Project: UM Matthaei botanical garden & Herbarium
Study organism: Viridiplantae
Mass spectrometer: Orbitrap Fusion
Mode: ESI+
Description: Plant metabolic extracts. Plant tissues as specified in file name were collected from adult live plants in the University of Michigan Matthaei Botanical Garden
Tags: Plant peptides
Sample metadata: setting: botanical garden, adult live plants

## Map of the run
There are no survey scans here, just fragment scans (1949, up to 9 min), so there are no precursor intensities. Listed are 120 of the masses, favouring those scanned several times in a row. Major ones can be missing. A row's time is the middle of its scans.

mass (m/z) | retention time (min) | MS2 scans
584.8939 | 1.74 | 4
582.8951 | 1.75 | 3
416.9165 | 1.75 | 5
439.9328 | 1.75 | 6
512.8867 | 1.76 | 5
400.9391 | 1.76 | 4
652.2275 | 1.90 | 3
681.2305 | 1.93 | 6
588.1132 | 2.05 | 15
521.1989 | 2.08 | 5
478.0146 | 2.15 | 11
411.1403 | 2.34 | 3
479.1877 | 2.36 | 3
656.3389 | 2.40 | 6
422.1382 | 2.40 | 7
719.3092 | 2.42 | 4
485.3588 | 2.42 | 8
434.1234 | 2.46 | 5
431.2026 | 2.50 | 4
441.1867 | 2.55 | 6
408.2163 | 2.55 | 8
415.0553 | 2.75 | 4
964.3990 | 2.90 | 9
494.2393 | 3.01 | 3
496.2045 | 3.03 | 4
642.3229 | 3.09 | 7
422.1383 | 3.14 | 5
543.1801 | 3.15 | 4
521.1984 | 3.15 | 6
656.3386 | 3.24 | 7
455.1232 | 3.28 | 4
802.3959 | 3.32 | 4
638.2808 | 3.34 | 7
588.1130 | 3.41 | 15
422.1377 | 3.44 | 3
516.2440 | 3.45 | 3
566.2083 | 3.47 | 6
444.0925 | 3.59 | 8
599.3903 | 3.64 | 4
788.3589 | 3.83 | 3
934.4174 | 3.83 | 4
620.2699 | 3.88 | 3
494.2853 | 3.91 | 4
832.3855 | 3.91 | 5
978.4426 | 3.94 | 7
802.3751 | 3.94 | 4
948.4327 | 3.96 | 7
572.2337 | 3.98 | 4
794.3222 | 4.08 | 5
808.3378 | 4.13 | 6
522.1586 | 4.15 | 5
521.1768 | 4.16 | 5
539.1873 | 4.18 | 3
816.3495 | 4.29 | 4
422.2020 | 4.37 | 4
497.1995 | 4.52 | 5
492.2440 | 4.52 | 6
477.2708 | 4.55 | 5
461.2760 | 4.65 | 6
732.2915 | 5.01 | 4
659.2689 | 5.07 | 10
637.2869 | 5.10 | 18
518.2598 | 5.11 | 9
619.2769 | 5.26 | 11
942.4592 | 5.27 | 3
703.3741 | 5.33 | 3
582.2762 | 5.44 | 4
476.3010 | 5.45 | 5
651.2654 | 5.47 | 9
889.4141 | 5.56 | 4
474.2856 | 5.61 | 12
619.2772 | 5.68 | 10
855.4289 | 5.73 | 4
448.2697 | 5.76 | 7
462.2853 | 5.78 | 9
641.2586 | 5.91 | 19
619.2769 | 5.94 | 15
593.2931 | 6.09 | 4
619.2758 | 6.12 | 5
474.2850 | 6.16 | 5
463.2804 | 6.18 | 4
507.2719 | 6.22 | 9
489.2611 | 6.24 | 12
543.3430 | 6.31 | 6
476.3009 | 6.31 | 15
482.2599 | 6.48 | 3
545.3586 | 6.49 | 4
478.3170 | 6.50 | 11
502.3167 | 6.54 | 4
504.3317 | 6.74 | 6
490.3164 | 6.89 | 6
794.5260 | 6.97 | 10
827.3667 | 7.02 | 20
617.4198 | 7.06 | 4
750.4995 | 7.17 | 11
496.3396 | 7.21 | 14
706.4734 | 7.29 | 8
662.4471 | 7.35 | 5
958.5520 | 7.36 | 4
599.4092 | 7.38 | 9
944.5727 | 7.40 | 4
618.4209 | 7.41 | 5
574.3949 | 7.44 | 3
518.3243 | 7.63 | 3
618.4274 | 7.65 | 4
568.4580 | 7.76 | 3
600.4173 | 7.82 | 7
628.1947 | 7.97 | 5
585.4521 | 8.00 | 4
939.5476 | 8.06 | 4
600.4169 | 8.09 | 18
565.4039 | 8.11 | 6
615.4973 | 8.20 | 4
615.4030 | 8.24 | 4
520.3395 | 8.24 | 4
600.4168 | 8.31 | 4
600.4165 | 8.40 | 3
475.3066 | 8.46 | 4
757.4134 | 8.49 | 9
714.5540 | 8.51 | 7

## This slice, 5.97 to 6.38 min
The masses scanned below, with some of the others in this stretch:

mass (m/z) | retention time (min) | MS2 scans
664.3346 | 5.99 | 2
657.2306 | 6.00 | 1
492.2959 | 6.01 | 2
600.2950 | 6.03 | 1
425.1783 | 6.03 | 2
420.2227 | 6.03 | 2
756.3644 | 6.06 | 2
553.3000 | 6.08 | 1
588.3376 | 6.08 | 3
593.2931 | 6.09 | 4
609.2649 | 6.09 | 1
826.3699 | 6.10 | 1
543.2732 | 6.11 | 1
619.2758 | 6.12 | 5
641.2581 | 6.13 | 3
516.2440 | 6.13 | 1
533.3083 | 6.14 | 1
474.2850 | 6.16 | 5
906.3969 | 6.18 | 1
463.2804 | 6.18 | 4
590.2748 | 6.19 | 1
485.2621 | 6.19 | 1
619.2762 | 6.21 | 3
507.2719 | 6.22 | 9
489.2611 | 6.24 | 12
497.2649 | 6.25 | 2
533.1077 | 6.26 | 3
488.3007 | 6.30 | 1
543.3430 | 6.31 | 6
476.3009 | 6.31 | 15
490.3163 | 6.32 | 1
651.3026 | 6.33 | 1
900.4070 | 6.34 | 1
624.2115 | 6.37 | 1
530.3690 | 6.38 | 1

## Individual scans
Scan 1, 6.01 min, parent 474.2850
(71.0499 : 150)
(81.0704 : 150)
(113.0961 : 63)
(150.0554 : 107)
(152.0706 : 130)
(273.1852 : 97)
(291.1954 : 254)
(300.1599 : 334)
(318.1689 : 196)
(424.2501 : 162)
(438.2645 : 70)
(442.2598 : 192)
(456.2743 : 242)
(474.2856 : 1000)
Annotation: Composition C27H40NO6+; not identified further.
Annotated peaks:
71.0499 C4H7O+
81.0704 C6H9+
113.0961 C7H13O+
150.0554 C8H8NO2+
152.0706 C8H10NO2+
273.1852 C18H25O2+
291.1954 C18H27O3+ (C9H13NO3 lost)
300.1599 C18H22NO3+ (C9H18O3 lost)
424.2501 C26H34NO4+
438.2645 C27H36NO4+ (2 H2O lost)
442.2598 C26H36NO5+ (CH4O lost)
456.2743 C27H38NO5+ (H2O lost)
474.2856 C27H40NO6+ (precursor)

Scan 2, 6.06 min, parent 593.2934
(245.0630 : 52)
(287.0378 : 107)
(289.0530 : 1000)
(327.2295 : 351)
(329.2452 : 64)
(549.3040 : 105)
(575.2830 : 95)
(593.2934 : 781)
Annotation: C29H46NaO11+; most likely C29H46O11 as [M+Na]+. No structure assigned. Likely class: Prenol lipids.
Annotated peaks:
245.0630 C8H14NaO7+
287.0378 C9H12NaO9+
289.0530 C9H14NaO9+
327.2295 C20H32NaO2+
329.2452 C20H34NaO2+
549.3040 C28H46NaO9+ (CO2 lost)
575.2830 C29H44NaO10+ (H2O lost)
593.2934 C29H46NaO11+ (precursor)

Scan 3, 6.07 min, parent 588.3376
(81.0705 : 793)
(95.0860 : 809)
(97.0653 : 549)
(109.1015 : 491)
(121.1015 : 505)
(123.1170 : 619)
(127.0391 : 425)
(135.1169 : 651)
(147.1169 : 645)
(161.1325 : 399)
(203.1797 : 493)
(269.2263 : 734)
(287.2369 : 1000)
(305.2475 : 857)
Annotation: Comes out with scan 2, and together they fit one molecule, C29H46O11, as [M+Na]+ there and [M+NH4]+ here. So this ion is probably C29H50NO11+.
Annotated peaks:
81.0705 C6H9+
95.0860 C7H11+
97.0653 C6H9O+
109.1015 C8H13+
121.1015 C9H13+
123.1170 C9H15+
127.0391 C6H7O3+
135.1169 C10H15+
147.1169 C11H15+
161.1325 C12H17+
203.1797 C15H23+
269.2263 C20H29+
287.2369 C20H31O+
305.2475 C20H33O2+
Structure candidates for C29H46O11 [M+NH4]+, most likely first:
C=C1C(OC2OC(CO)C(O)C(O)C2O)CC2C(C)(C)C(O)CCC2(C)C1CCC(C)=CCOC(=O)CC(=O)O: 13%
C=C1C(OC2OC(COC(=O)CC(=O)O)C(O)C(O)C2O)CC2C(C)(C)C(O)CCC2(C)C1CCC(C)=CCO: 4%
none of these: 83%

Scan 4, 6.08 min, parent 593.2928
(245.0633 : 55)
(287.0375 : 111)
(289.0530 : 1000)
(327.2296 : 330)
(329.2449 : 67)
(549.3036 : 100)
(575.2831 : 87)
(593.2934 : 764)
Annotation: C29H46NaO11+; most likely C29H46O11 as [M+Na]+. No structure assigned. Likely class: Prenol lipids.
Annotated peaks:
245.0633 C8H14NaO7+
287.0375 C9H12NaO9+
289.0530 C9H14NaO9+
327.2296 C20H32NaO2+
329.2449 C20H34NaO2+
549.3036 C28H46NaO9+ (CO2 lost)
575.2831 C29H44NaO10+ (H2O lost)
593.2934 C29H46NaO11+ (precursor)

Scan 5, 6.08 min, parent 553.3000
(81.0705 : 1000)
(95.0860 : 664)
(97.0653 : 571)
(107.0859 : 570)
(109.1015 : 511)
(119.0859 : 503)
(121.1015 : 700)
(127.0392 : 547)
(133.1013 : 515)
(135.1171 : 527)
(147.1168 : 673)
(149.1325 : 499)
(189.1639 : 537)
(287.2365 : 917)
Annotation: Best ion formula, uncertain: C29H45O10+.
Annotated peaks:
81.0705 C6H9+
95.0860 C7H11+
97.0653 C6H9O+
107.0859 C8H11+
109.1015 C8H13+
119.0859 C9H11+
121.1015 C9H13+
127.0392 C6H7O3+
133.1013 C10H13+
135.1171 C10H15+
147.1168 C11H15+
149.1325 C11H17+
189.1639 C14H21+
287.2365 C20H31O+

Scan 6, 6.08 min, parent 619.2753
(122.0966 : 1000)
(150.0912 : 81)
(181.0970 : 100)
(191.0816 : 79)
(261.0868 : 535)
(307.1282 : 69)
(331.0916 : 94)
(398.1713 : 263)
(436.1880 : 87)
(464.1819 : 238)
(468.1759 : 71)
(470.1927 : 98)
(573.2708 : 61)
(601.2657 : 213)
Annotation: C33H39N4O8+; most likely C33H38N4O8 as [M+H]+. No structure assigned.
Annotated peaks:
122.0966 C8H12N+
150.0912 C9H12NO+
181.0970 C9H13N2O2+
191.0816 C10H11N2O2+
261.0868 C13H13N2O4+
398.1713 C21H24N3O5+
436.1880 C24H26N3O5+ (C9H13NO3 lost)
464.1819 C25H26N3O6+ (C8H13NO2 lost)
468.1759 C24H26N3O7+ (C9H13NO lost)
470.1927 C24H28N3O7+ (C9H11NO lost)
573.2708 C32H37N4O6+ (CH2O2 lost)
601.2657 C33H37N4O7+ (H2O lost)

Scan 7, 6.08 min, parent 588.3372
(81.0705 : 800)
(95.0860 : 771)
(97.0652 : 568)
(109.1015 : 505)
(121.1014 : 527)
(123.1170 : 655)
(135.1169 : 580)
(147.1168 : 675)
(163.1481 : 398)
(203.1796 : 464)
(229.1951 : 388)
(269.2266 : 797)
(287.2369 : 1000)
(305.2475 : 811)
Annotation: Elutes with scan 2, and the two masses fit one molecule, C29H46O11, as [M+Na]+ there and [M+NH4]+ here. That would make the ion C29H50NO11+.
Annotated peaks:
81.0705 C6H9+
95.0860 C7H11+
97.0652 C6H9O+
109.1015 C8H13+
121.1014 C9H13+
123.1170 C9H15+
135.1169 C10H15+
147.1168 C11H15+
163.1481 C12H19+
203.1796 C15H23+
229.1951 C17H25+
269.2266 C20H29+
287.2369 C20H31O+
305.2475 C20H33O2+
Structure candidates for C29H46O11 [M+NH4]+, most likely first:
C=C1C(OC2OC(CO)C(O)C(O)C2O)CC2C(C)(C)C(O)CCC2(C)C1CCC(C)=CCOC(=O)CC(=O)O: 13%
C=C1C(OC2OC(COC(=O)CC(=O)O)C(O)C(O)C2O)CC2C(C)(C)C(O)CCC2(C)C1CCC(C)=CCO: 4%
none of these: 83%

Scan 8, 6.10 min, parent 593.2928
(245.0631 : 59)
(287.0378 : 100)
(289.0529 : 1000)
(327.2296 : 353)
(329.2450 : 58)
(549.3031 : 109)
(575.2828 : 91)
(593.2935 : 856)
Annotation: C29H46NaO11+; most likely C29H46O11 as [M+Na]+. No structure assigned. Likely class: Prenol lipids.
Annotated peaks:
245.0631 C8H14NaO7+
287.0378 C9H12NaO9+
289.0529 C9H14NaO9+
327.2296 C20H32NaO2+
329.2450 C20H34NaO2+
549.3031 C28H46NaO9+ (CO2 lost)
575.2828 C29H44NaO10+ (H2O lost)
593.2935 C29H46NaO11+ (precursor)

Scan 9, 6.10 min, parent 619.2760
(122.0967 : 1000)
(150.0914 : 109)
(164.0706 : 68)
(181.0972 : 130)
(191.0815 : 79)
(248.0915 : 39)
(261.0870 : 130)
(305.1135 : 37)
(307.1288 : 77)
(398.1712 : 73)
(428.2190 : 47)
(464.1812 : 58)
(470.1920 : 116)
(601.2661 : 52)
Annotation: C33H39N4O8+; most likely C33H38N4O8 as [M+H]+. No structure assigned.
Annotated peaks:
122.0967 C8H12N+
150.0914 C9H12NO+
164.0706 C9H10NO2+
181.0972 C9H13N2O2+
191.0815 C10H11N2O2+
261.0870 C13H13N2O4+
307.1288 C15H19N2O5+
398.1712 C21H24N3O5+
428.2190 C23H30N3O5+ (C10H9NO3 lost)
464.1812 C25H26N3O6+ (C8H13NO2 lost)
470.1920 C24H28N3O7+ (C9H11NO lost)
601.2661 C33H37N4O7+ (H2O lost)

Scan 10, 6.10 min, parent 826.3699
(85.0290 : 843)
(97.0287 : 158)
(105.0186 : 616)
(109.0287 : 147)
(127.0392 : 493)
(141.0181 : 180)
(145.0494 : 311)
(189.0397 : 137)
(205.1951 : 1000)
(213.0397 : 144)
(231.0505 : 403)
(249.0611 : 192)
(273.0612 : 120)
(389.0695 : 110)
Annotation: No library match. No confident formula. Small ions: 145.0494 C6H9O4+, 127.0392 C6H7O3+, 109.0287 C6H5O2+, 105.0186 C3H5O4+, 97.0287 C5H5O2+, 85.0290 C4H5O2+.

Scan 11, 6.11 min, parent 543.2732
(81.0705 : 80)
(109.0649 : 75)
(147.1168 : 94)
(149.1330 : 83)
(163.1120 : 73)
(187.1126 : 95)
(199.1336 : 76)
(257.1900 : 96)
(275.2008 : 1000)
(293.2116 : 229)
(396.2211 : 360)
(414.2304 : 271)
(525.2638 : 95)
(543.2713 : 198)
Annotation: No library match. Ranked ion formulas (unconfirmed): C26H43N2O8S+, score 0.52. Assuming C26H43N2O8S+: peaks explained: 525.2638 C26H41N2O7S+, 414.2304 C21H36NO5S+, 396.2211 C21H34NO4S+, 293.2116 C18H29O3+, 275.2008 C18H27O2+, 257.1900 C18H25O+, 199.1336 C11H19O3+, 187.1126 C13H15O+, 163.1120 C11H15O+, 149.1330 C11H17+, 147.1168 C11H15+, 109.0649 C7H9O+, 81.0705 C6H9+. Neutral losses: C5H7NO3 to 414.2304.

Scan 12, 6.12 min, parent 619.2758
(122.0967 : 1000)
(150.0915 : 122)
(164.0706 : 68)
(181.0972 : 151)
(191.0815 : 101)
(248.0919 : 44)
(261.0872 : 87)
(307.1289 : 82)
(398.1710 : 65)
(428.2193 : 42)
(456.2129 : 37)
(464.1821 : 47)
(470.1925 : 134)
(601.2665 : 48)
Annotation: C33H39N4O8+; most likely C33H38N4O8 as [M+H]+. No structure assigned.
Annotated peaks:
122.0967 C8H12N+
150.0915 C9H12NO+
164.0706 C9H10NO2+
181.0972 C9H13N2O2+
191.0815 C10H11N2O2+
248.0919 C13H14NO4+
261.0872 C13H13N2O4+
307.1289 C15H19N2O5+
398.1710 C21H24N3O5+
428.2193 C23H30N3O5+ (C10H9NO3 lost)
464.1821 C25H26N3O6+ (C8H13NO2 lost)
470.1925 C24H28N3O7+ (C9H11NO lost)
601.2665 C33H37N4O7+ (H2O lost)

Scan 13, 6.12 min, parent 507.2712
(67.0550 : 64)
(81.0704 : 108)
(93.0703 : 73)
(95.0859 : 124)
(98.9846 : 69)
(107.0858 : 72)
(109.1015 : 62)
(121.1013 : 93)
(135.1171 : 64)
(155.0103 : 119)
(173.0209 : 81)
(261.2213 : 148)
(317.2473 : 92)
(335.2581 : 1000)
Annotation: Probably LPG 18:3, C24H43O9P, as [M+H]+.
Annotated peaks:
67.0550 C5H7+
81.0704 C6H9+
93.0703 C7H9+
95.0859 C7H11+
98.9846 H4O4P+
107.0858 C8H11+
109.1015 C8H13+
121.1013 C9H13+
135.1171 C10H15+
155.0103 C3H8O5P+
173.0209 C3H10O6P+
261.2213 C18H29O+
317.2473 C21H33O2+
335.2581 C21H35O3+ (C3H9O6P lost)

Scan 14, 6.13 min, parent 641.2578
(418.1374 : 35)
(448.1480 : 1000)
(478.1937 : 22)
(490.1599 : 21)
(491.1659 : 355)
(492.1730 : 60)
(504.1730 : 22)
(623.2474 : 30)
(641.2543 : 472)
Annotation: Elutes with scan 6, and the two masses fit one molecule, C33H38N4O8, as [M+H]+ there and [M+Na]+ here. That would make the ion C33H38N4NaO8+.
Annotated peaks:
448.1480 C22H23N3NaO6+ (C11H15NO2 lost)
491.1659 C24H26N3NaO7+•
641.2543 C33H38N4NaO8+ (precursor)

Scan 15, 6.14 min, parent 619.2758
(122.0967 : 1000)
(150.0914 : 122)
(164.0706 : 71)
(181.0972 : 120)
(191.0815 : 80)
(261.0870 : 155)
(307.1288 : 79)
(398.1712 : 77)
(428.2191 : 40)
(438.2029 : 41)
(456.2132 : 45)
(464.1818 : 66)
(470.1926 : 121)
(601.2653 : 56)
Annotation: C33H39N4O8+; most likely C33H38N4O8 as [M+H]+. No structure assigned.
Annotated peaks:
122.0967 C8H12N+
150.0914 C9H12NO+
164.0706 C9H10NO2+
181.0972 C9H13N2O2+
191.0815 C10H11N2O2+
261.0870 C13H13N2O4+
307.1288 C15H19N2O5+
398.1712 C21H24N3O5+
438.2029 C24H28N3O5+ (C9H11NO3 lost)
456.2132 C24H30N3O6+ (C9H9NO2 lost)
464.1818 C25H26N3O6+ (C8H13NO2 lost)
470.1926 C24H28N3O7+ (C9H11NO lost)
601.2653 C33H37N4O7+ (H2O lost)

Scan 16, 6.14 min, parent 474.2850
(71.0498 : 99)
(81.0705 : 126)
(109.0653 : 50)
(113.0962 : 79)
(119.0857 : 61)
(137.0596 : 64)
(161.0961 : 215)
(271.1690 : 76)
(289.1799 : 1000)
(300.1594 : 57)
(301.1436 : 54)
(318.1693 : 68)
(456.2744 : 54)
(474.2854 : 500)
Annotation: Composition C27H40NO6+; not identified further.
Annotated peaks:
71.0498 C4H7O+
81.0705 C6H9+
109.0653 C7H9O+
113.0962 C7H13O+
119.0857 C9H11+
137.0596 C8H9O2+
161.0961 C11H13O+
271.1690 C18H23O2+
289.1799 C18H25O3+ (C9H15NO3 lost)
300.1594 C18H22NO3+ (C9H18O3 lost)
301.1436 C18H21O4+ (C9H19NO2 lost)
456.2744 C27H38NO5+ (H2O lost)
474.2854 C27H40NO6+ (precursor)

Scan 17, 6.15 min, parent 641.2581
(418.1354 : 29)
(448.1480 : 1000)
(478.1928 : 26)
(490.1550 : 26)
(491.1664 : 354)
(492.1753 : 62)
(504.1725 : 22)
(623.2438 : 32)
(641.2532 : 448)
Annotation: Comes out with scan 6, and the two masses fit one molecule, C33H38N4O8, as [M+H]+ there and [M+Na]+ here. Going by this scan only: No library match. Ranked ion formulas (unconfirmed): C33H36F3N4O6+, score 0.08.

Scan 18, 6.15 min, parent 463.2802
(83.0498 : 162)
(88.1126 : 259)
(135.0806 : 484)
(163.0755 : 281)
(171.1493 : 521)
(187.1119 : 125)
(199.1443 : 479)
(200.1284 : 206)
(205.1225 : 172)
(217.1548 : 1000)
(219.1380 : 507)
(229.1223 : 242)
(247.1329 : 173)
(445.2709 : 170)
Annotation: C25H39N2O6+; most likely C25H38N2O6 as [M+H]+. No structure assigned. Likely class: Prenol lipids.
Annotated peaks:
83.0498 C5H7O+
88.1126 C5H14N+
135.0806 C9H11O+
163.0755 C10H11O2+
171.1493 C9H19N2O+
187.1119 C13H15O+
199.1443 C10H19N2O2+
200.1284 C10H18NO3+
205.1225 C13H17O2+
217.1548 C10H21N2O3+
219.1380 C14H19O2+
229.1223 C15H17O2+
247.1329 C15H19O3+
445.2709 C25H37N2O5+ (H2O lost)

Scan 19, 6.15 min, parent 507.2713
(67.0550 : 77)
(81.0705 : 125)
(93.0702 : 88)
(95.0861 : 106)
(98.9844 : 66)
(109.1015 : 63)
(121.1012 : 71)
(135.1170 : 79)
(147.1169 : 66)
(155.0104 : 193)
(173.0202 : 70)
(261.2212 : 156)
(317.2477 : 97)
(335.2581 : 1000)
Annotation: Probably LPG 18:3, C24H43O9P, as [M+H]+.
Annotated peaks:
67.0550 C5H7+
81.0705 C6H9+
93.0702 C7H9+
95.0861 C7H11+
98.9844 H4O4P+
109.1015 C8H13+
121.1012 C9H13+
135.1170 C10H15+
147.1169 C11H15+
155.0104 C3H8O5P+
261.2212 C18H29O+
317.2477 C21H33O2+
335.2581 C21H35O3+ (C3H9O6P lost)

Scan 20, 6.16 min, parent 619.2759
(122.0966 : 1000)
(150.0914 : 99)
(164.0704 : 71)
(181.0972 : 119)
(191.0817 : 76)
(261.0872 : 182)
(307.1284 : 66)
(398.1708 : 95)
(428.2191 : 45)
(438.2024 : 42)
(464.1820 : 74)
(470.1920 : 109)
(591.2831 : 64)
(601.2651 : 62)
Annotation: C33H39N4O8+; most likely C33H38N4O8 as [M+H]+. No structure assigned.
Annotated peaks:
122.0966 C8H12N+
150.0914 C9H12NO+
164.0704 C9H10NO2+
181.0972 C9H13N2O2+
191.0817 C10H11N2O2+
261.0872 C13H13N2O4+
307.1284 C15H19N2O5+
398.1708 C21H24N3O5+
428.2191 C23H30N3O5+ (C10H9NO3 lost)
438.2024 C24H28N3O5+ (C9H11NO3 lost)
464.1820 C25H26N3O6+ (C8H13NO2 lost)
470.1920 C24H28N3O7+ (C9H11NO lost)
591.2831 C32H39N4O7+ (CO lost)
601.2651 C33H37N4O7+ (H2O lost)

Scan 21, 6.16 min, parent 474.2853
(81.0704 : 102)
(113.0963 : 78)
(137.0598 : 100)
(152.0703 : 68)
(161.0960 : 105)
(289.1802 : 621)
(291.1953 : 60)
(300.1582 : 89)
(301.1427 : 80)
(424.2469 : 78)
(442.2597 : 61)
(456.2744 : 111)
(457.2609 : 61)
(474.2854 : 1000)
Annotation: Composition C27H40NO6+; not identified further.
Annotated peaks:
81.0704 C6H9+
113.0963 C7H13O+
137.0598 C8H9O2+
152.0703 C8H10NO2+
161.0960 C11H13O+
289.1802 C18H25O3+ (C9H15NO3 lost)
291.1953 C18H27O3+ (C9H13NO3 lost)
442.2597 C26H36NO5+ (CH4O lost)
456.2744 C27H38NO5+ (H2O lost)
474.2854 C27H40NO6+ (precursor)

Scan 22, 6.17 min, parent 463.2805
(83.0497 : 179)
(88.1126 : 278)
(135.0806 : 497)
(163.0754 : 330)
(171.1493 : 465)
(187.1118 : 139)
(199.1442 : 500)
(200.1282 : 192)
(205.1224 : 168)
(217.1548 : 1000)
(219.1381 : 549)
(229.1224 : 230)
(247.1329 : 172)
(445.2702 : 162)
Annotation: C25H39N2O6+; most likely C25H38N2O6 as [M+H]+. No structure assigned. Likely class: Prenol lipids.
Annotated peaks:
83.0497 C5H7O+
88.1126 C5H14N+
135.0806 C9H11O+
163.0754 C10H11O2+
171.1493 C9H19N2O+
187.1118 C13H15O+
199.1442 C10H19N2O2+
200.1282 C10H18NO3+
205.1224 C13H17O2+
217.1548 C10H21N2O3+
219.1381 C14H19O2+
229.1224 C15H17O2+
247.1329 C15H19O3+
445.2702 C25H37N2O5+ (H2O lost)

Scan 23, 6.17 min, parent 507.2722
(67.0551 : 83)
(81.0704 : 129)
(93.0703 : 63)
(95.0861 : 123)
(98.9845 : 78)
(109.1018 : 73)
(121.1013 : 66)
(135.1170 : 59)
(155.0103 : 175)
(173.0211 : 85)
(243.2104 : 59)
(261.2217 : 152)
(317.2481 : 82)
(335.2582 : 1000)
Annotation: Probably LPG 18:3, C24H43O9P, as [M+H]+.
Annotated peaks:
67.0551 C5H7+
81.0704 C6H9+
93.0703 C7H9+
95.0861 C7H11+
98.9845 H4O4P+
109.1018 C8H13+
121.1013 C9H13+
135.1170 C10H15+
155.0103 C3H8O5P+
173.0211 C3H10O6P+
243.2104 C18H27+
261.2217 C18H29O+
317.2481 C21H33O2+
335.2582 C21H35O3+ (C3H9O6P lost)

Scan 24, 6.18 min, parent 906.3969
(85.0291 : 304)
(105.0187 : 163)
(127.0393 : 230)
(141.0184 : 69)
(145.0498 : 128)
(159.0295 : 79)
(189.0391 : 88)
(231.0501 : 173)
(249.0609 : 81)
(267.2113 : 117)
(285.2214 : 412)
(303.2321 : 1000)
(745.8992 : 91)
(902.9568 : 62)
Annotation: C41H64NO21+; most likely C41H60O21 as [M+NH4]+. No structure assigned.
Annotated peaks:
85.0291 C4H5O2+
105.0187 C3H5O4+
127.0393 C6H7O3+
141.0184 C6H5O4+
145.0498 C6H9O4+
159.0295 C6H7O5+
189.0391 C7H9O6+
231.0501 C9H11O7+
249.0609 C9H13O8+
267.2113 C20H27+
285.2214 C20H29O+
303.2321 C20H31O2+

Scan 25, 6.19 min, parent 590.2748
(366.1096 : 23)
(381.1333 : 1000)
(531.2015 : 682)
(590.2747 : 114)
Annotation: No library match. Ranked ion formulas (unconfirmed): C34H40NO8+, score 0.78. Top candidate: [M+H]+ of C34H39NO8. Assuming C34H40NO8+: assigned ions: 531.2015 C31H31O8+, 381.1333 C22H21O6+. Neutral losses: C3H9N to 531.2015.

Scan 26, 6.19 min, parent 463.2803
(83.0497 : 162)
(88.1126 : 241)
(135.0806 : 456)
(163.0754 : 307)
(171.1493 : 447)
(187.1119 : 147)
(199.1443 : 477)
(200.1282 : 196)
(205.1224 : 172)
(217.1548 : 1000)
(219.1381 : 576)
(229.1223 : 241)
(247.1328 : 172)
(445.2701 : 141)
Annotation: C25H39N2O6+; most likely C25H38N2O6 as [M+H]+. No structure assigned. Likely class: Prenol lipids.
Annotated peaks:
83.0497 C5H7O+
88.1126 C5H14N+
135.0806 C9H11O+
163.0754 C10H11O2+
171.1493 C9H19N2O+
187.1119 C13H15O+
199.1443 C10H19N2O2+
200.1282 C10H18NO3+
205.1224 C13H17O2+
217.1548 C10H21N2O3+
219.1381 C14H19O2+
229.1223 C15H17O2+
247.1328 C15H19O3+
445.2701 C25H37N2O5+ (H2O lost)

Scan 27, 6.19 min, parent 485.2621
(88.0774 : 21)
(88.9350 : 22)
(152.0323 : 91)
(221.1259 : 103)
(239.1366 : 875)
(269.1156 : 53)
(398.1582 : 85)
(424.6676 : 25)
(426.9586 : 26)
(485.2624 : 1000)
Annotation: Appears at about the same time as scan 18, and the two masses fit one molecule, C25H38N2O6, as [M+H]+ there and [M+Na]+ here. That would make the ion C25H38N2NaO6+.
Annotated peaks:
152.0323 C5H7NNaO3+
221.1259 C10H18N2NaO2+
239.1366 C10H20N2NaO3+
269.1156 C15H18NaO3+
398.1582 C20H25NNaO6+ (C5H13N lost)
485.2624 C25H38N2NaO6+ (precursor)

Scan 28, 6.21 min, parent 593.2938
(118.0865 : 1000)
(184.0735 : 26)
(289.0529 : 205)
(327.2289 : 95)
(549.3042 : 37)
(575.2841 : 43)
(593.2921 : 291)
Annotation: Composition C29H46NaO11+; not identified further. This scan alone may not settle the call. Some main peaks are unassigned, so the spectrum may be mixed.

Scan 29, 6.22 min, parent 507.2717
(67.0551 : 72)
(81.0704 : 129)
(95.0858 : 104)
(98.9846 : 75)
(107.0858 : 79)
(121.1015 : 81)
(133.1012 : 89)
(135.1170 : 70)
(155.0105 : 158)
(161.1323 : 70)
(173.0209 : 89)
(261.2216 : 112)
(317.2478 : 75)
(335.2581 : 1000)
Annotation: Probably LPG 18:3, C24H43O9P, as [M+H]+.
Annotated peaks:
67.0551 C5H7+
81.0704 C6H9+
95.0858 C7H11+
98.9846 H4O4P+
107.0858 C8H11+
121.1015 C9H13+
133.1012 C10H13+
135.1170 C10H15+
155.0105 C3H8O5P+
161.1323 C12H17+
173.0209 C3H10O6P+
261.2216 C18H29O+
317.2478 C21H33O2+
335.2581 C21H35O3+ (C3H9O6P lost)

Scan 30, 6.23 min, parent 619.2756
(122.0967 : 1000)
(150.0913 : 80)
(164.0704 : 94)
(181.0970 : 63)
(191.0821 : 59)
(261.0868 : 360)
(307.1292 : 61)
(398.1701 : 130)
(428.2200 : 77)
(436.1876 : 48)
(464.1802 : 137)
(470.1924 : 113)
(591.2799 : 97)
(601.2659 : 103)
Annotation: C33H39N4O8+; most likely C33H38N4O8 as [M+H]+. No structure assigned.
Annotated peaks:
122.0967 C8H12N+
150.0913 C9H12NO+
164.0704 C9H10NO2+
181.0970 C9H13N2O2+
191.0821 C10H11N2O2+
261.0868 C13H13N2O4+
307.1292 C15H19N2O5+
398.1701 C18H26N2O8+•
436.1876 C24H26N3O5+ (C9H13NO3 lost)
470.1924 C24H28N3O7+ (C9H11NO lost)
601.2659 C33H37N4O7+ (H2O lost)

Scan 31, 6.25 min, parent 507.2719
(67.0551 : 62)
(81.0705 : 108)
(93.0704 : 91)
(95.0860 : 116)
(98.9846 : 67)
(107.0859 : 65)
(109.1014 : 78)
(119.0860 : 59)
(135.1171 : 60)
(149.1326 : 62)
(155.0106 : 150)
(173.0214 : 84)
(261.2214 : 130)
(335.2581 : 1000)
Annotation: Probably LPG 18:3, C24H43O9P, as [M+H]+.
Annotated peaks:
67.0551 C5H7+
81.0705 C6H9+
93.0704 C7H9+
95.0860 C7H11+
98.9846 H4O4P+
107.0859 C8H11+
109.1014 C8H13+
119.0860 C9H11+
135.1171 C10H15+
149.1326 C11H17+
155.0106 C3H8O5P+
173.0214 C3H10O6P+
261.2214 C18H29O+
335.2581 C21H35O3+ (C3H9O6P lost)

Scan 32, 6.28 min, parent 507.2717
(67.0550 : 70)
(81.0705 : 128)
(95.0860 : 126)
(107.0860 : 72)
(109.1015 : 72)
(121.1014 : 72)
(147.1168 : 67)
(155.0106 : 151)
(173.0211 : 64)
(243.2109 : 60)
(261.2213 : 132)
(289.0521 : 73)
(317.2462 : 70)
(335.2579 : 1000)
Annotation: Probably LPG 18:3, C24H43O9P, as [M+H]+.
Annotated peaks:
67.0550 C5H7+
81.0705 C6H9+
95.0860 C7H11+
107.0860 C8H11+
109.1015 C8H13+
121.1014 C9H13+
147.1168 C11H15+
155.0106 C3H8O5P+
173.0211 C3H10O6P+
243.2109 C18H27+
261.2213 C18H29O+
335.2579 C21H35O3+ (C3H9O6P lost)

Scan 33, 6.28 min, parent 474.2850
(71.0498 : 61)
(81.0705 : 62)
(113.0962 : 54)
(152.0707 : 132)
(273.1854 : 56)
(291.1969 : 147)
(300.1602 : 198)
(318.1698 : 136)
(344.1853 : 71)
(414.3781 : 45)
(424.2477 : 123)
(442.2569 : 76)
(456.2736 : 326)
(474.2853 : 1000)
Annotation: Composition C27H40NO6+; not identified further.
Annotated peaks:
71.0498 C4H7O+
81.0705 C6H9+
113.0962 C7H13O+
152.0707 C8H10NO2+
273.1854 C18H25O2+
291.1969 C18H27O3+ (C9H13NO3 lost)
300.1602 C18H22NO3+ (C9H18O3 lost)
318.1698 C18H24NO4+ (C9H16O2 lost)
344.1853 C20H26NO4+ (C7H14O2 lost)
424.2477 C26H34NO4+
474.2853 C27H40NO6+ (precursor)

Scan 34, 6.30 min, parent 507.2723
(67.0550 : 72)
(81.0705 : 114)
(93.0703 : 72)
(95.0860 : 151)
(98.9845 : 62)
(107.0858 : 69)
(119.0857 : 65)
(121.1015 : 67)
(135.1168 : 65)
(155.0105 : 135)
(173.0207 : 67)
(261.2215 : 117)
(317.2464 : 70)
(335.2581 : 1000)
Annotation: Probably LPG 18:3, C24H43O9P, as [M+H]+.
Annotated peaks:
67.0550 C5H7+
81.0705 C6H9+
93.0703 C7H9+
95.0860 C7H11+
98.9845 H4O4P+
107.0858 C8H11+
119.0857 C9H11+
121.1015 C9H13+
135.1168 C10H15+
155.0105 C3H8O5P+
173.0207 C3H10O6P+
261.2215 C18H29O+
335.2581 C21H35O3+ (C3H9O6P lost)

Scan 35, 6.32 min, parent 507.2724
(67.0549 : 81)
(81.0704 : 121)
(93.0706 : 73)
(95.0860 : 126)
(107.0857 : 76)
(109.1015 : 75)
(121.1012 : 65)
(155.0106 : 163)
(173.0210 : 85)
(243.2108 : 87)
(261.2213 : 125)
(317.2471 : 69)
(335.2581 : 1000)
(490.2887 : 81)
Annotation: Probably LPG 18:3, C24H43O9P, as [M+H]+.
Annotated peaks:
67.0549 C5H7+
81.0704 C6H9+
93.0706 C7H9+
95.0860 C7H11+
107.0857 C8H11+
109.1015 C8H13+
121.1012 C9H13+
155.0106 C3H8O5P+
173.0210 C3H10O6P+
243.2108 C18H27+
261.2213 C18H29O+
317.2471 C21H33O2+
335.2581 C21H35O3+ (C3H9O6P lost)

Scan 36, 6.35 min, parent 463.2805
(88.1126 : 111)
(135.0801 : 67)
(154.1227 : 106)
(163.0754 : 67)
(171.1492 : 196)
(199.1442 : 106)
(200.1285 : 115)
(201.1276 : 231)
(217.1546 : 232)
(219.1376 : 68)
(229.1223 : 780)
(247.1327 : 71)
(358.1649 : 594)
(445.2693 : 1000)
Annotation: Best ion formula, uncertain: C25H39N2O6+.
Annotated peaks:
88.1126 C5H14N+
135.0801 C9H11O+
154.1227 C9H16NO+
163.0754 C10H11O2+
171.1492 C9H19N2O+
199.1442 C10H19N2O2+
200.1285 C10H18NO3+
201.1276 C14H17O+
217.1546 C10H21N2O3+
219.1376 C14H19O2+
229.1223 C15H17O2+
247.1327 C15H19O3+
445.2693 C25H37N2O5+ (H2O lost)

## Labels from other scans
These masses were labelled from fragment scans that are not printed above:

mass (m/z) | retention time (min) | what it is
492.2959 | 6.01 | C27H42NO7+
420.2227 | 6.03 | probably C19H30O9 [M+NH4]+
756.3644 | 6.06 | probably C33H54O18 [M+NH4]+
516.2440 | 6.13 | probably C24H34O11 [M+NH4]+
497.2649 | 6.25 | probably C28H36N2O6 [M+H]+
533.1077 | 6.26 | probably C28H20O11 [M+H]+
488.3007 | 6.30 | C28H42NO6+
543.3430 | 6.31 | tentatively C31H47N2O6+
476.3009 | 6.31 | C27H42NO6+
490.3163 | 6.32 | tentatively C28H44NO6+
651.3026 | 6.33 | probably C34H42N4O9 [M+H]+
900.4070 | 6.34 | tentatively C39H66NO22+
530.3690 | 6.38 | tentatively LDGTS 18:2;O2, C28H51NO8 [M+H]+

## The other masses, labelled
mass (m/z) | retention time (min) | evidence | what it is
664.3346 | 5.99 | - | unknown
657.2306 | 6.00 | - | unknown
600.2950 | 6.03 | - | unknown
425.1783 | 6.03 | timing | probably [M+Na]+ of the molecule that gives 420.2227 (C19H30O9)
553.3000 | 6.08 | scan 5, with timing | probably [M+H-H2O]+ of the molecule that gives 588.3376 (C29H46O11)
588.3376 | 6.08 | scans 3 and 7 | probably C29H46O11 [M+NH4]+
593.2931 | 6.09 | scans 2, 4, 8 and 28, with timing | probably [M+Na]+ of the molecule that gives 588.3376 (C29H46O11)
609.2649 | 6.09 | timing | probably [M+K]+ of the molecule that gives 588.3376 (C29H46O11)
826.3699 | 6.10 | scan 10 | unknown
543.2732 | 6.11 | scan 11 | unknown
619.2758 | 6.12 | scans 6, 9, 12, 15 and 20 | probably C33H38N4O8 [M+H]+
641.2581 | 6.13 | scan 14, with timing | probably [M+Na]+ of the molecule that gives 619.2758 (C33H38N4O8)
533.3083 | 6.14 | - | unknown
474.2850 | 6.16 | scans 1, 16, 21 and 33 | C27H40NO6+
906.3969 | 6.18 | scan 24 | probably C41H60O21 [M+NH4]+
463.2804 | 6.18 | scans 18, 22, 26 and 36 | probably C25H38N2O6 [M+H]+
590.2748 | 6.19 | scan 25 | unknown
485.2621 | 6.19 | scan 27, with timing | probably [M+Na]+ of the molecule that gives 463.2804 (C25H38N2O6)
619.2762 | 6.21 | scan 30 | probably C33H38N4O8 [M+H]+
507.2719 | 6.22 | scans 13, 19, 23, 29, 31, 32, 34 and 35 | likely LPG 18:3, C24H43O9P [M+H]+
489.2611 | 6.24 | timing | probably [M+H-H2O]+ of the molecule that gives 507.2719 (likely LPG 18:3)
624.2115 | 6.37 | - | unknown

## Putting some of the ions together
- At 6.03 min, 2 masses probably come from one molecule, C19H30O9: 420.2227 [M+NH4]+ and 425.1783 [M+Na]+.
- At 6.08 min, 4 masses probably come from one molecule, C29H46O11: 588.3376 [M+NH4]+, 593.2931 [M+Na]+, 609.2649 [M+K]+ and 553.3000 [M+H-H2O]+.
- At 6.12 min, 2 masses probably come from one molecule, C33H38N4O8: 619.2758 [M+H]+ and 641.2581 [M+Na]+.
- At 6.18 min, 2 masses probably come from one molecule, C25H38N2O6: 463.2804 [M+H]+ and 485.2621 [M+Na]+.
- At 6.22 min, 2 masses probably come from one molecule, likely LPG 18:3 (C24H43O9P): 507.2719 [M+H]+ and 489.2611 [M+H-H2O]+.